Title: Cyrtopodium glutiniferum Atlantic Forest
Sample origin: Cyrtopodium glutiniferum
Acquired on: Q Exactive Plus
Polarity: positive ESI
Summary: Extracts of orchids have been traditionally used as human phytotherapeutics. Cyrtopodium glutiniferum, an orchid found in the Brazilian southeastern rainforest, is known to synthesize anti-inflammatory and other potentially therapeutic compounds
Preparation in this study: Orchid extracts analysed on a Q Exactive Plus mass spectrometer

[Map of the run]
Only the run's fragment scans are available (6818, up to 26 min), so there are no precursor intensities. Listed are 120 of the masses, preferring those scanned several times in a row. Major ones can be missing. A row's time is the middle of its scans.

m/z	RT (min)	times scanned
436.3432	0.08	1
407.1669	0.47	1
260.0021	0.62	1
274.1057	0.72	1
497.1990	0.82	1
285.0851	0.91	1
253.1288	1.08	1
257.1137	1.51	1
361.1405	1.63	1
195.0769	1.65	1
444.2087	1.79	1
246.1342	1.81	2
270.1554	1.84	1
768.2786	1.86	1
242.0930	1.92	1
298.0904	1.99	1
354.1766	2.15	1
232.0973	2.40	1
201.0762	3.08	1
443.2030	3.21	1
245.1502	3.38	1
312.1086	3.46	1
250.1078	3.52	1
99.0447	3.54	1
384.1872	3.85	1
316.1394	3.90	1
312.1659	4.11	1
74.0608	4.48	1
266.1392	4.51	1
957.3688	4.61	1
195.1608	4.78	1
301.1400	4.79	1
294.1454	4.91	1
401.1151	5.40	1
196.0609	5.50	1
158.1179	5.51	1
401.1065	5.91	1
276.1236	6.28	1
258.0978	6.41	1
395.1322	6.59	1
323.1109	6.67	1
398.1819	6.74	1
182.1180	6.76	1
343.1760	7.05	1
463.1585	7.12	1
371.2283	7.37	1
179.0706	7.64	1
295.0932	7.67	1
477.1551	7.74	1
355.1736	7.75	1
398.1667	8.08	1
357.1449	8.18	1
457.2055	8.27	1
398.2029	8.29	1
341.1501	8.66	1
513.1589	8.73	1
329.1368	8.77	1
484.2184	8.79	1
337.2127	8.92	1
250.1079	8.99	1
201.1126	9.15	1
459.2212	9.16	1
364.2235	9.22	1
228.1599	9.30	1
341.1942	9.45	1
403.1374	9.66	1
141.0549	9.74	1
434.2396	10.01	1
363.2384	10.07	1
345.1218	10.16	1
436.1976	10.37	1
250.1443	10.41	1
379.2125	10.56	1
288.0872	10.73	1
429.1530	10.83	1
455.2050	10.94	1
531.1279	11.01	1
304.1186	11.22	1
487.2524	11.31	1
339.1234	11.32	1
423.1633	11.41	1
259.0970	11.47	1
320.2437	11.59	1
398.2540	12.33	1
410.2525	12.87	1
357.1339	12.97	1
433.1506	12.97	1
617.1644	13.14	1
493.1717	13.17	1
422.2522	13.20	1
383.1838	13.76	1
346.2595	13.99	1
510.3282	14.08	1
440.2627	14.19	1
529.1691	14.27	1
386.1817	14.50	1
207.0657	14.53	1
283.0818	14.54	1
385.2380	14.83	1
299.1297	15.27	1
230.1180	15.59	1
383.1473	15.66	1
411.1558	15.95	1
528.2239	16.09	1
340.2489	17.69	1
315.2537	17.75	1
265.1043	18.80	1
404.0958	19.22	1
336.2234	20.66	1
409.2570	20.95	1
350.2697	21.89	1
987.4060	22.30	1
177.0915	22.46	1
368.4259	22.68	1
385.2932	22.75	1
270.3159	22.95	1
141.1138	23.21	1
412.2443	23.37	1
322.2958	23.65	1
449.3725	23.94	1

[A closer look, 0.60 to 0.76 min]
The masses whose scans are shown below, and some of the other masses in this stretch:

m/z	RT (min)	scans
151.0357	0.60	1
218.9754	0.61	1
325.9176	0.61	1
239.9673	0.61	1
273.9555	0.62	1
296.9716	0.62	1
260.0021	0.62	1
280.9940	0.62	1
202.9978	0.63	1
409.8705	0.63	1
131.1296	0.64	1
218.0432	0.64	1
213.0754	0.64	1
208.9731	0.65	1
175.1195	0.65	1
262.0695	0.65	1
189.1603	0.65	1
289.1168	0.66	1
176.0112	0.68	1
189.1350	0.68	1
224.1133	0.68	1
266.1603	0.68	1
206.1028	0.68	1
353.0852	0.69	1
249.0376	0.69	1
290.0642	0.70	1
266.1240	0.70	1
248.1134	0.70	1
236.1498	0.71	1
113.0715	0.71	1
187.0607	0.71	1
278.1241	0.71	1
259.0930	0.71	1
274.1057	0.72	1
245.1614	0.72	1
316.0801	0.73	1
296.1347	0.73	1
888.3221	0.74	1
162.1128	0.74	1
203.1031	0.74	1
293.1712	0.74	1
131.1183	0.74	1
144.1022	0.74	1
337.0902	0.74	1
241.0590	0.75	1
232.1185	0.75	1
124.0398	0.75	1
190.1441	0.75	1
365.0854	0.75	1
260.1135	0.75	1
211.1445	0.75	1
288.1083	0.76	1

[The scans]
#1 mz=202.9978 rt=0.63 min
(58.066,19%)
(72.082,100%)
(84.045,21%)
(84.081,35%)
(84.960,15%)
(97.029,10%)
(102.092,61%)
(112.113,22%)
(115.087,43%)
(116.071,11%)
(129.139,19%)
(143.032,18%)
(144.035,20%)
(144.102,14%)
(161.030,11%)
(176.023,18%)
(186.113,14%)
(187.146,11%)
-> Formula: undetermined. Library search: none.

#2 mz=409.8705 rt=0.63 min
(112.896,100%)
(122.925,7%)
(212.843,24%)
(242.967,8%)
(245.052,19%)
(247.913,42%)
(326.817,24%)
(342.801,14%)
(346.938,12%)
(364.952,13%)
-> Reads as inorganic or metal-containing ion. Confidence 0.80.

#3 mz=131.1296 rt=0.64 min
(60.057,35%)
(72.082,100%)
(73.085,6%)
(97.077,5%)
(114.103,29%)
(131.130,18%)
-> [M+H]+ of C5H14N4: Agmatine, N=C(N)NCCCCN. Confidence 0.95. Likely class: Organonitrogen compounds.
Assigned peaks:
  131.130 C5H15N4+ precursor
  114.103 C5H12N3+
  72.082 C4H10N+
Ranked candidates for C5H14N4 [M+H]+:
  Agmatine, N=C(N)NCCCCN, p=95%
  none of these, p=5%

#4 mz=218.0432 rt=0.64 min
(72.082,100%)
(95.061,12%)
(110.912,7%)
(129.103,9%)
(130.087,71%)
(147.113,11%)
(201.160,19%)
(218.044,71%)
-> Formula: undetermined. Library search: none.

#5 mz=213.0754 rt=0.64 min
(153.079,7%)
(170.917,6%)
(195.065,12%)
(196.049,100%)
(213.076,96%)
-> C9H10N4NaO+; most likely C9H10N4O as [M+Na]+. No structure assigned. This scan alone may not settle the call. Confidence 0.75.
Assigned peaks:
  213.076 C9H10N4NaO+ precursor
  196.049 C9H7N3NaO+
  195.065 C9H8N4Na+
  153.079 C6H9N4O+

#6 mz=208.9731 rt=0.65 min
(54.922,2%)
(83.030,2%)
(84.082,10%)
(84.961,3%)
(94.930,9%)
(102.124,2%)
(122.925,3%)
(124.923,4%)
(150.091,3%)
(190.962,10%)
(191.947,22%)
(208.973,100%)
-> Reads as inorganic or metal-containing ion. Confidence 0.80.

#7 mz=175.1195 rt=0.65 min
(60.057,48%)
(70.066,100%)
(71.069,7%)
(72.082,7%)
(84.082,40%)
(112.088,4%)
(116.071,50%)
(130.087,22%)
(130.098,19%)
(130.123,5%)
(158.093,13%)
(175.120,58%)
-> [M+H]+ of C6H14N4O2: Arginine, NC(N)=NCCCC(N)C(=O)O. Confidence 0.93. Likely class: Carboxylic acids and derivatives.
Assigned peaks:
  175.120 C6H15N4O2+ precursor
  158.093 C6H12N3O2+
  130.098 C5H12N3O+
  116.071 C5H10NO2+
  112.088 C5H10N3+
  84.082 C5H10N+
  72.082 C4H10N+
  70.066 C4H8N+
Ranked candidates for C6H14N4O2 [M+H]+:
  Arginine, NC(N)=NCCCC(N)C(=O)O, p=93%
  none of these, p=7%

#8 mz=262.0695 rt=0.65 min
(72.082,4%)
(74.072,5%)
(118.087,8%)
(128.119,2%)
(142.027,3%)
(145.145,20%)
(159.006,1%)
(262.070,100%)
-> Tentative composition C8H17KNO6+. This ion alone may not settle the call.

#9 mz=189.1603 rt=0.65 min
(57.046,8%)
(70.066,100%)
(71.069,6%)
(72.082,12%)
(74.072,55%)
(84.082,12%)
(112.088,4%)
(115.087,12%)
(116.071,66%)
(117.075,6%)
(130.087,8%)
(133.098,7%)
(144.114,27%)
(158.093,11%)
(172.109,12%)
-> Composition C9H21N2O2+; not identified further. Confidence 0.99. Likely class: Carboxylic acids and derivatives.
Assigned peaks:
  133.098 C5H13N2O2+
  130.087 C6H12NO2+
  116.071 C5H10NO2+
  115.087 C5H11N2O+
  84.082 C5H10N+
  72.082 C4H10N+
  70.066 C4H8N+
  57.046 C2H5N2+

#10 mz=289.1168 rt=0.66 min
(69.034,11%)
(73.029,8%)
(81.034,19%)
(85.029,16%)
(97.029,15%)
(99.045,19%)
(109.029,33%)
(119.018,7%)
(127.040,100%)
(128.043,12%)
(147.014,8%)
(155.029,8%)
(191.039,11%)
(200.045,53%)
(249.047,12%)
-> Fragments with one fitting formula: 127.040 C6H7O3+, 109.029 C6H5O2+, 99.045 C5H7O2+, 97.029 C5H5O2+, 85.029 C4H5O2+, 81.034 C5H5O+, 73.029 C3H5O2+, 69.034 C4H5O+. Formula: undetermined. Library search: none.

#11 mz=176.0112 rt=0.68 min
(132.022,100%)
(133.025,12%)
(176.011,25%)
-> Composition C7H7KNO2+; not identified further. Confidence 0.93. Likely class: Pyridines and derivatives. This ion alone may not settle the call.
Assigned peaks:
  176.011 C7H7KNO2+ precursor
  132.022 C6H7KN+

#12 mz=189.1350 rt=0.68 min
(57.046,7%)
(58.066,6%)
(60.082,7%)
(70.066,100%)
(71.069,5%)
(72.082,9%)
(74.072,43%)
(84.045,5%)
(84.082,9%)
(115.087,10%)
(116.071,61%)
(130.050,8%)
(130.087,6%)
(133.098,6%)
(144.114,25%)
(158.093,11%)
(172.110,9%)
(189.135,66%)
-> Neutral formula C7H16N4O2 ([M+H]+); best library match Targinine, SMILES C(=O)(O)C(N)CCCNC(N)=NC. A positional isomer or stereoisomer could give the same spectrum. Class: Carboxylic acids and derivatives.
Assigned peaks:
  189.135 C7H17N4O2+ precursor
  172.110 C7H14N3O2+
  158.093 C6H12N3O2+
  144.114 C6H14N3O+
  133.098 C5H13N2O2+
  116.071 C5H10NO2+
  115.087 C5H11N2O+
  72.082 C4H10N+
  70.066 C4H8N+
  57.046 C2H5N2+

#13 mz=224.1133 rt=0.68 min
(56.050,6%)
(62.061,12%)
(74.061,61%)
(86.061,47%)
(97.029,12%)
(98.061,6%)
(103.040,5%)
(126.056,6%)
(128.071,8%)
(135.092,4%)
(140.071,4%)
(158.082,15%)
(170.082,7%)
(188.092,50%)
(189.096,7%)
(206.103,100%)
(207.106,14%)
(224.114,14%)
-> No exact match. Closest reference: a known compound, CC(NC(C=O)C(O)C(O)C(O)CO)C(O)O ([M+H]+ 254.1234), shifted by -30.0106 (-CH2O). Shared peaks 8, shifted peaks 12. Formula C8H17NO6, [M+H]+. The scaffold is a hypothesis.
Assigned peaks:
  224.114 C8H18NO6+ precursor
  206.103 C8H16NO5+
  188.092 C8H14NO4+
  170.082 C8H12NO3+
  158.082 C7H12NO3+
  140.071 C7H10NO2+
  128.071 C6H10NO2+
  126.056 C6H8NO2+
  103.040 C4H7O3+
  98.061 C5H8NO+
  97.029 C5H5O2+
  86.061 C4H8NO+
  74.061 C3H8NO+
  62.061 C2H8NO+

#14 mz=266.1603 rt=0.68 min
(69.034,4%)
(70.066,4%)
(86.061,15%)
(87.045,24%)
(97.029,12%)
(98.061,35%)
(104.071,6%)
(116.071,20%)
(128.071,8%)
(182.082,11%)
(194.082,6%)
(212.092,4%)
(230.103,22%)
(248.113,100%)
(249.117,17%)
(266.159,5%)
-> Composition C11H24NO6+; not identified further.

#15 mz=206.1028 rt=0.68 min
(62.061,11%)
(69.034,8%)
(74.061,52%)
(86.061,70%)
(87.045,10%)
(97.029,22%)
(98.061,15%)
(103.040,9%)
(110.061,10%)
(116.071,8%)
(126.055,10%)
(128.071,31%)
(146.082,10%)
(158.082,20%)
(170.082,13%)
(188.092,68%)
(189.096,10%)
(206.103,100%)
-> Comes out with scan 13, and the two masses fit one molecule, C8H17NO6, as [M+H]+ there and [M+H-H2O]+ here. The ion is then C8H16NO5+.
Assigned peaks:
  206.103 C8H16NO5+ precursor
  188.092 C8H14NO4+
  170.082 C8H12NO3+
  158.082 C7H12NO3+
  146.082 C6H12NO3+
  128.071 C6H10NO2+
  126.055 C6H8NO2+
  116.071 C5H10NO2+
  110.061 C6H8NO+
  103.040 C4H7O3+
  98.061 C5H8NO+
  97.029 C5H5O2+
  87.045 C4H7O2+
  86.061 C4H8NO+
  74.061 C3H8NO+
  69.034 C4H5O+
  62.061 C2H8NO+

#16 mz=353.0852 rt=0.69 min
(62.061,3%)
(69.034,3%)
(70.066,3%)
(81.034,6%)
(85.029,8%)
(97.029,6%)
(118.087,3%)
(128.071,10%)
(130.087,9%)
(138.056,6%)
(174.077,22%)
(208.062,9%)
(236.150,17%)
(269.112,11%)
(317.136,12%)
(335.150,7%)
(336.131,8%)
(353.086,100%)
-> Fragments with one fitting formula: 138.056 C7H8NO2+, 130.087 C6H12NO2+, 128.071 C6H10NO2+, 118.087 C5H12NO2+, 97.029 C5H5O2+, 85.029 C4H5O2+, 70.066 C4H8N+, 69.034 C4H5O+. Formula: undetermined. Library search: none.

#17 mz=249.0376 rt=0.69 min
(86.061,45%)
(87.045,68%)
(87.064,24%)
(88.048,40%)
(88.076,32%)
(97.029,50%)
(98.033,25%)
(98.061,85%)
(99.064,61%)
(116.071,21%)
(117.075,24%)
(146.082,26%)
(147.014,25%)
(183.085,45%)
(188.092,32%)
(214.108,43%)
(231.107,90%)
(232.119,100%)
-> Fragments with one fitting formula: 116.071 C5H10NO2+, 98.061 C5H8NO+, 97.029 C5H5O2+, 88.076 C4H10NO+, 87.045 C4H7O2+, 86.061 C4H8NO+. Formula: undetermined. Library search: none.

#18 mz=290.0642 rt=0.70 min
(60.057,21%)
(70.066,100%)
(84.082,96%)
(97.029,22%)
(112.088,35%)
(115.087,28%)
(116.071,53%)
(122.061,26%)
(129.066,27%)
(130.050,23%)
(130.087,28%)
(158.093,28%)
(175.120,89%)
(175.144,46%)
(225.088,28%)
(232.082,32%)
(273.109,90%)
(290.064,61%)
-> C9H17KNO7+; most likely C9H17NO7 as [M+K]+. No structure assigned. This ion alone may not settle the call. Confidence 0.85.
Assigned peaks:
  290.064 C9H17KNO7+ precursor
  232.082 C9H14NO6+
  130.087 C6H12NO2+
  130.050 C5H8NO3+
  122.061 C7H8NO+
  116.071 C5H10NO2+
  97.029 C5H5O2+
  84.082 C5H10N+
  70.066 C4H8N+

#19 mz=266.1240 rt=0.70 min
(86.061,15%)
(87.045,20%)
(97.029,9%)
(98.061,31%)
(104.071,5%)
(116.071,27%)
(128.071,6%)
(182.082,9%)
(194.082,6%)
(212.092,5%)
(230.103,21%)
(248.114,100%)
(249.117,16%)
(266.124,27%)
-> C10H20NO7+; most likely C10H19NO7 as [M+H]+. No structure assigned. Confidence 1.00. Likely class: Carboxylic acids and derivatives.
Assigned peaks:
  266.124 C10H20NO7+ precursor
  248.114 C10H18NO6+
  230.103 C10H16NO5+
  212.092 C10H14NO4+
  194.082 C10H12NO3+
  182.082 C9H12NO3+
  128.071 C6H10NO2+
  116.071 C5H10NO2+
  104.071 C4H10NO2+
  98.061 C5H8NO+
  97.029 C5H5O2+
  87.045 C4H7O2+
  86.061 C4H8NO+
Ranked candidates for C10H19NO7 [M+H]+:
  1-[(3-carboxypropyl)amino]-1-deoxy-fructofuranose, O=C(O)CCCNCC1(O)OC(CO)C(O)C1O, p=27%
  O=C(O)CCCNCC1(O)OCC(O)C(O)C1O, p=9%
  O=C(O)CCCNC1C(O)OC(CO)C(O)C1O, p=6%
  O=C(O)CCCNCC(=O)C(O)C(O)C(O)CO, p=4%
  O=C(O)CCCNCC1OC(O)(CO)C(O)C1O, p=3%
  none of these, p=51%

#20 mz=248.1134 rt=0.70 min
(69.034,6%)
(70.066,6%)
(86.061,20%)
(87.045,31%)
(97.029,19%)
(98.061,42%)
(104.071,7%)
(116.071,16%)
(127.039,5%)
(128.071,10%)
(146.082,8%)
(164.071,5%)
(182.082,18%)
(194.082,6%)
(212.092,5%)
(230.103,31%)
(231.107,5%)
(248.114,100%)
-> Comes out with scan 19, and the two masses fit one molecule, C10H19NO7, as [M+H]+ there and [M+H-H2O]+ here. The ion is then C10H18NO6+.
Assigned peaks:
  248.114 C10H18NO6+ precursor
  230.103 C10H16NO5+
  212.092 C10H14NO4+
  194.082 C10H12NO3+
  182.082 C9H12NO3+
  164.071 C9H10NO2+
  146.082 C6H12NO3+
  128.071 C6H10NO2+
  127.039 C6H7O3+
  116.071 C5H10NO2+
  104.071 C4H10NO2+
  98.061 C5H8NO+
  97.029 C5H5O2+
  87.045 C4H7O2+
  86.061 C4H8NO+
  70.066 C4H8N+
  69.034 C4H5O+

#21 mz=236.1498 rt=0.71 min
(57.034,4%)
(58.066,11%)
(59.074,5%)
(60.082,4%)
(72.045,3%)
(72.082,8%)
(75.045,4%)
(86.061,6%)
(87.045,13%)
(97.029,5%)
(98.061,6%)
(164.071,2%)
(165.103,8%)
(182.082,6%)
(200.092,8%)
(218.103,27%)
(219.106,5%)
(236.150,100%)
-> C10H22NO5+; most likely C10H21NO5 as [M+H]+. No structure assigned. This scan alone may not settle the call. Confidence 0.91.
Assigned peaks:
  236.150 C10H22NO5+ precursor
  98.061 C5H8NO+
  97.029 C5H5O2+
  87.045 C4H7O2+
  86.061 C4H8NO+
  75.045 C3H7O2+
  72.082 C4H10N+
  72.045 C3H6NO+
  60.082 C3H10N+
  58.066 C3H8N+
  57.034 C3H5O+

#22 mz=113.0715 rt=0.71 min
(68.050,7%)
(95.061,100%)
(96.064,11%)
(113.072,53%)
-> C5H9N2O+; most likely C5H8N2O as [M+H]+. No structure assigned. Confidence 0.97. Likely class: Azoles.
Assigned peaks:
  113.072 C5H9N2O+ precursor
  95.061 C5H7N2+
  68.050 C4H6N+
Ranked candidates for C5H8N2O [M+H]+:
  OCCc1c[nH]cn1, p=25%
  none of these, p=75%

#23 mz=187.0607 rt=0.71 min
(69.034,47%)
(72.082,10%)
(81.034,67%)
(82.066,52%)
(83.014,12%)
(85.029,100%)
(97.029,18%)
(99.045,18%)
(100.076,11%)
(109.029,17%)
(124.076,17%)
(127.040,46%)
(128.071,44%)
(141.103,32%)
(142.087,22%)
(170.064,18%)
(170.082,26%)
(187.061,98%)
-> Tentative composition C8H11O5+. Confidence 0.79.
Assigned peaks:
  187.061 C8H11O5+ precursor
  127.040 C6H7O3+
  109.029 C6H5O2+
  99.045 C5H7O2+
  97.029 C5H5O2+
  85.029 C4H5O2+
  83.014 C4H3O2+
  81.034 C5H5O+
  69.034 C4H5O+
Ranked candidates for C8H12O6 [M+H-H2O]+:
  CC(=O)OC1C2OCC(O2)C(O)C1O, p=8%
  CC(=O)OC1C(O)C2COC(O2)C1O, p=6%
  none of these, p=86%

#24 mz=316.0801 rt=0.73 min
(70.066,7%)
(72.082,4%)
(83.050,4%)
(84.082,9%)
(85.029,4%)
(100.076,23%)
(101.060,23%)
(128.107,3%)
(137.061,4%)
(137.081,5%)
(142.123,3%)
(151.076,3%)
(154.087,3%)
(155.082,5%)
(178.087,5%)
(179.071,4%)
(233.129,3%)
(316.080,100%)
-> Fragments with one fitting formula: 155.082 C7H11N2O2+, 154.087 C8H12NO2+, 137.061 C8H9O2+, 128.107 C7H14NO+, 101.060 C5H9O2+, 100.076 C5H10NO+, 85.029 C4H5O2+, 84.082 C5H10N+, 83.050 C5H7O+, 72.082 C4H10N+. Tentative formulas, best first: C9H19NO9P+, score 0.30; C11H19KNO7+, score 0.17. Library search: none.

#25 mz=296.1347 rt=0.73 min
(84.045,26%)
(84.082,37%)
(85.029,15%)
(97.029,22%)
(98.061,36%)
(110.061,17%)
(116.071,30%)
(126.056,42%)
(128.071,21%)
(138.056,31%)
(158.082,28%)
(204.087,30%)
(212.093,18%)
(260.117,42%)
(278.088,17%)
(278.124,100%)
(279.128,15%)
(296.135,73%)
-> Tentative composition C11H22NO8+. Confidence 0.84.
Assigned peaks:
  296.135 C11H22NO8+ precursor
  212.093 C10H14NO4+
  204.087 C8H14NO5+
  158.082 C7H12NO3+
  138.056 C7H8NO2+
  128.071 C6H10NO2+
  126.056 C6H8NO2+
  116.071 C5H10NO2+
  110.061 C6H8NO+
  98.061 C5H8NO+
  97.029 C5H5O2+
  85.029 C4H5O2+
  84.082 C5H10N+
  84.045 C4H6NO+
Ranked candidates for C11H21NO8 [M+H]+:
  N-acetyl-beta-neuraminol, CC(=O)NC1C(O)CC(O)(CO)OC1C(O)C(O)CO, p=4%
  CC(=O)NC(C=O)C(OCC(O)CO)C(O)C(O)CO, p=4%
  OCC1OC(O)C(O)C(C(O)C2NCC(O)C2O)C1O, p=4%
  none of these, p=88%

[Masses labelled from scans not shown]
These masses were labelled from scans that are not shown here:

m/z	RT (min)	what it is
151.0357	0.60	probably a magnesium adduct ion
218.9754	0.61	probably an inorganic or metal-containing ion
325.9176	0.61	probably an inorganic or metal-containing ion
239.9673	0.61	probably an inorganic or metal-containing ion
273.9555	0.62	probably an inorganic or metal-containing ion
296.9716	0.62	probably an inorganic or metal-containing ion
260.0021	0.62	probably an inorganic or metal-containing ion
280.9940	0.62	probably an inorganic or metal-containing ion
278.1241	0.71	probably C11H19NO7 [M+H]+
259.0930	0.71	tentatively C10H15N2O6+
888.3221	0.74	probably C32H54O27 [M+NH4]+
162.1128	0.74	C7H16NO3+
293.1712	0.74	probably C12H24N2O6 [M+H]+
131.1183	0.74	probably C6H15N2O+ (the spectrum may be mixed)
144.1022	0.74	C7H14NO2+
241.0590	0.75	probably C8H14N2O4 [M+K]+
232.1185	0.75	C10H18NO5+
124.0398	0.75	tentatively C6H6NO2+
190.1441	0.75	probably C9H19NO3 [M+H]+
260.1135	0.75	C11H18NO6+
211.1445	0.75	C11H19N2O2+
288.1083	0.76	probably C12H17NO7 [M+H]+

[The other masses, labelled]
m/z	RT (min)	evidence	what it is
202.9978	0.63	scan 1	unlabelled
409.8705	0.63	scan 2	probably an inorganic or metal-containing ion
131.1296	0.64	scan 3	Agmatine, C5H14N4 [M+H]+
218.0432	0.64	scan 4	unlabelled
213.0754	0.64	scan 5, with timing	probably C9H10N4O [M+Na]+, though it may just be [M+K]+ of the molecule that gives 175.1195 (Arginine)
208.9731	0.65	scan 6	probably an inorganic or metal-containing ion
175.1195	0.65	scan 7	Arginine, C6H14N4O2 [M+H]+
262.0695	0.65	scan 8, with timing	probably [M+K]+ of the molecule that gives 224.1133 (C8H17NO6)
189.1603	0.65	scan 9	C9H21N2O2+
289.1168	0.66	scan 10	unlabelled
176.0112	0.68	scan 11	probably C7H7KNO2+
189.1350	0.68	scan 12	putatively Targinine, C7H16N4O2 [M+H]+
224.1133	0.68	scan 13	probably C8H17NO6 [M+H]+
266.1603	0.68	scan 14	probably C11H24NO6+
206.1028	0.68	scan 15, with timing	probably [M+H-H2O]+ of the molecule that gives 224.1133 (C8H17NO6)
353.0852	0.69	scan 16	unlabelled
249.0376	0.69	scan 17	unlabelled
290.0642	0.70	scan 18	probably C9H17NO7 [M+K]+
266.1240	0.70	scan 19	probably C10H19NO7 [M+H]+
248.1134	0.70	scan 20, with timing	probably [M+H-H2O]+ of the molecule that gives 266.1240 (C10H19NO7)
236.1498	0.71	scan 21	probably C10H21NO5 [M+H]+
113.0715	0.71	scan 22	probably C5H8N2O [M+H]+
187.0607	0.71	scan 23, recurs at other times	tentatively C8H11O5+ (perhaps background, or a peak's tail)
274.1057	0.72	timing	probably [M+K]+ of the molecule that gives 236.1498 (C10H21NO5)
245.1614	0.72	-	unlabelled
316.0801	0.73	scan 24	unlabelled
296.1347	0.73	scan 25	tentatively C11H22NO8+
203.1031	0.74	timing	probably [M+H]+ of the molecule that gives 241.0590 (C8H14N2O4)
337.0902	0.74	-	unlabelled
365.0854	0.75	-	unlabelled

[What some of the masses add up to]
- At 0.68 min, 3 masses probably come from one molecule, C8H17NO6: 224.1133 [M+H]+, 262.0695 [M+K]+ and 206.1028 [M+H-H2O]+.
- At 0.70 min, 2 masses probably come from one molecule, C10H19NO7: 266.1240 [M+H]+ and 248.1134 [M+H-H2O]+.
- At 0.71 min, 2 masses probably come from one molecule, C10H21NO5: 236.1498 [M+H]+ and 274.1057 [M+K]+.
- At 0.75 min, 2 masses probably come from one molecule, C8H14N2O4: 241.0590 [M+K]+ and 203.1031 [M+H]+.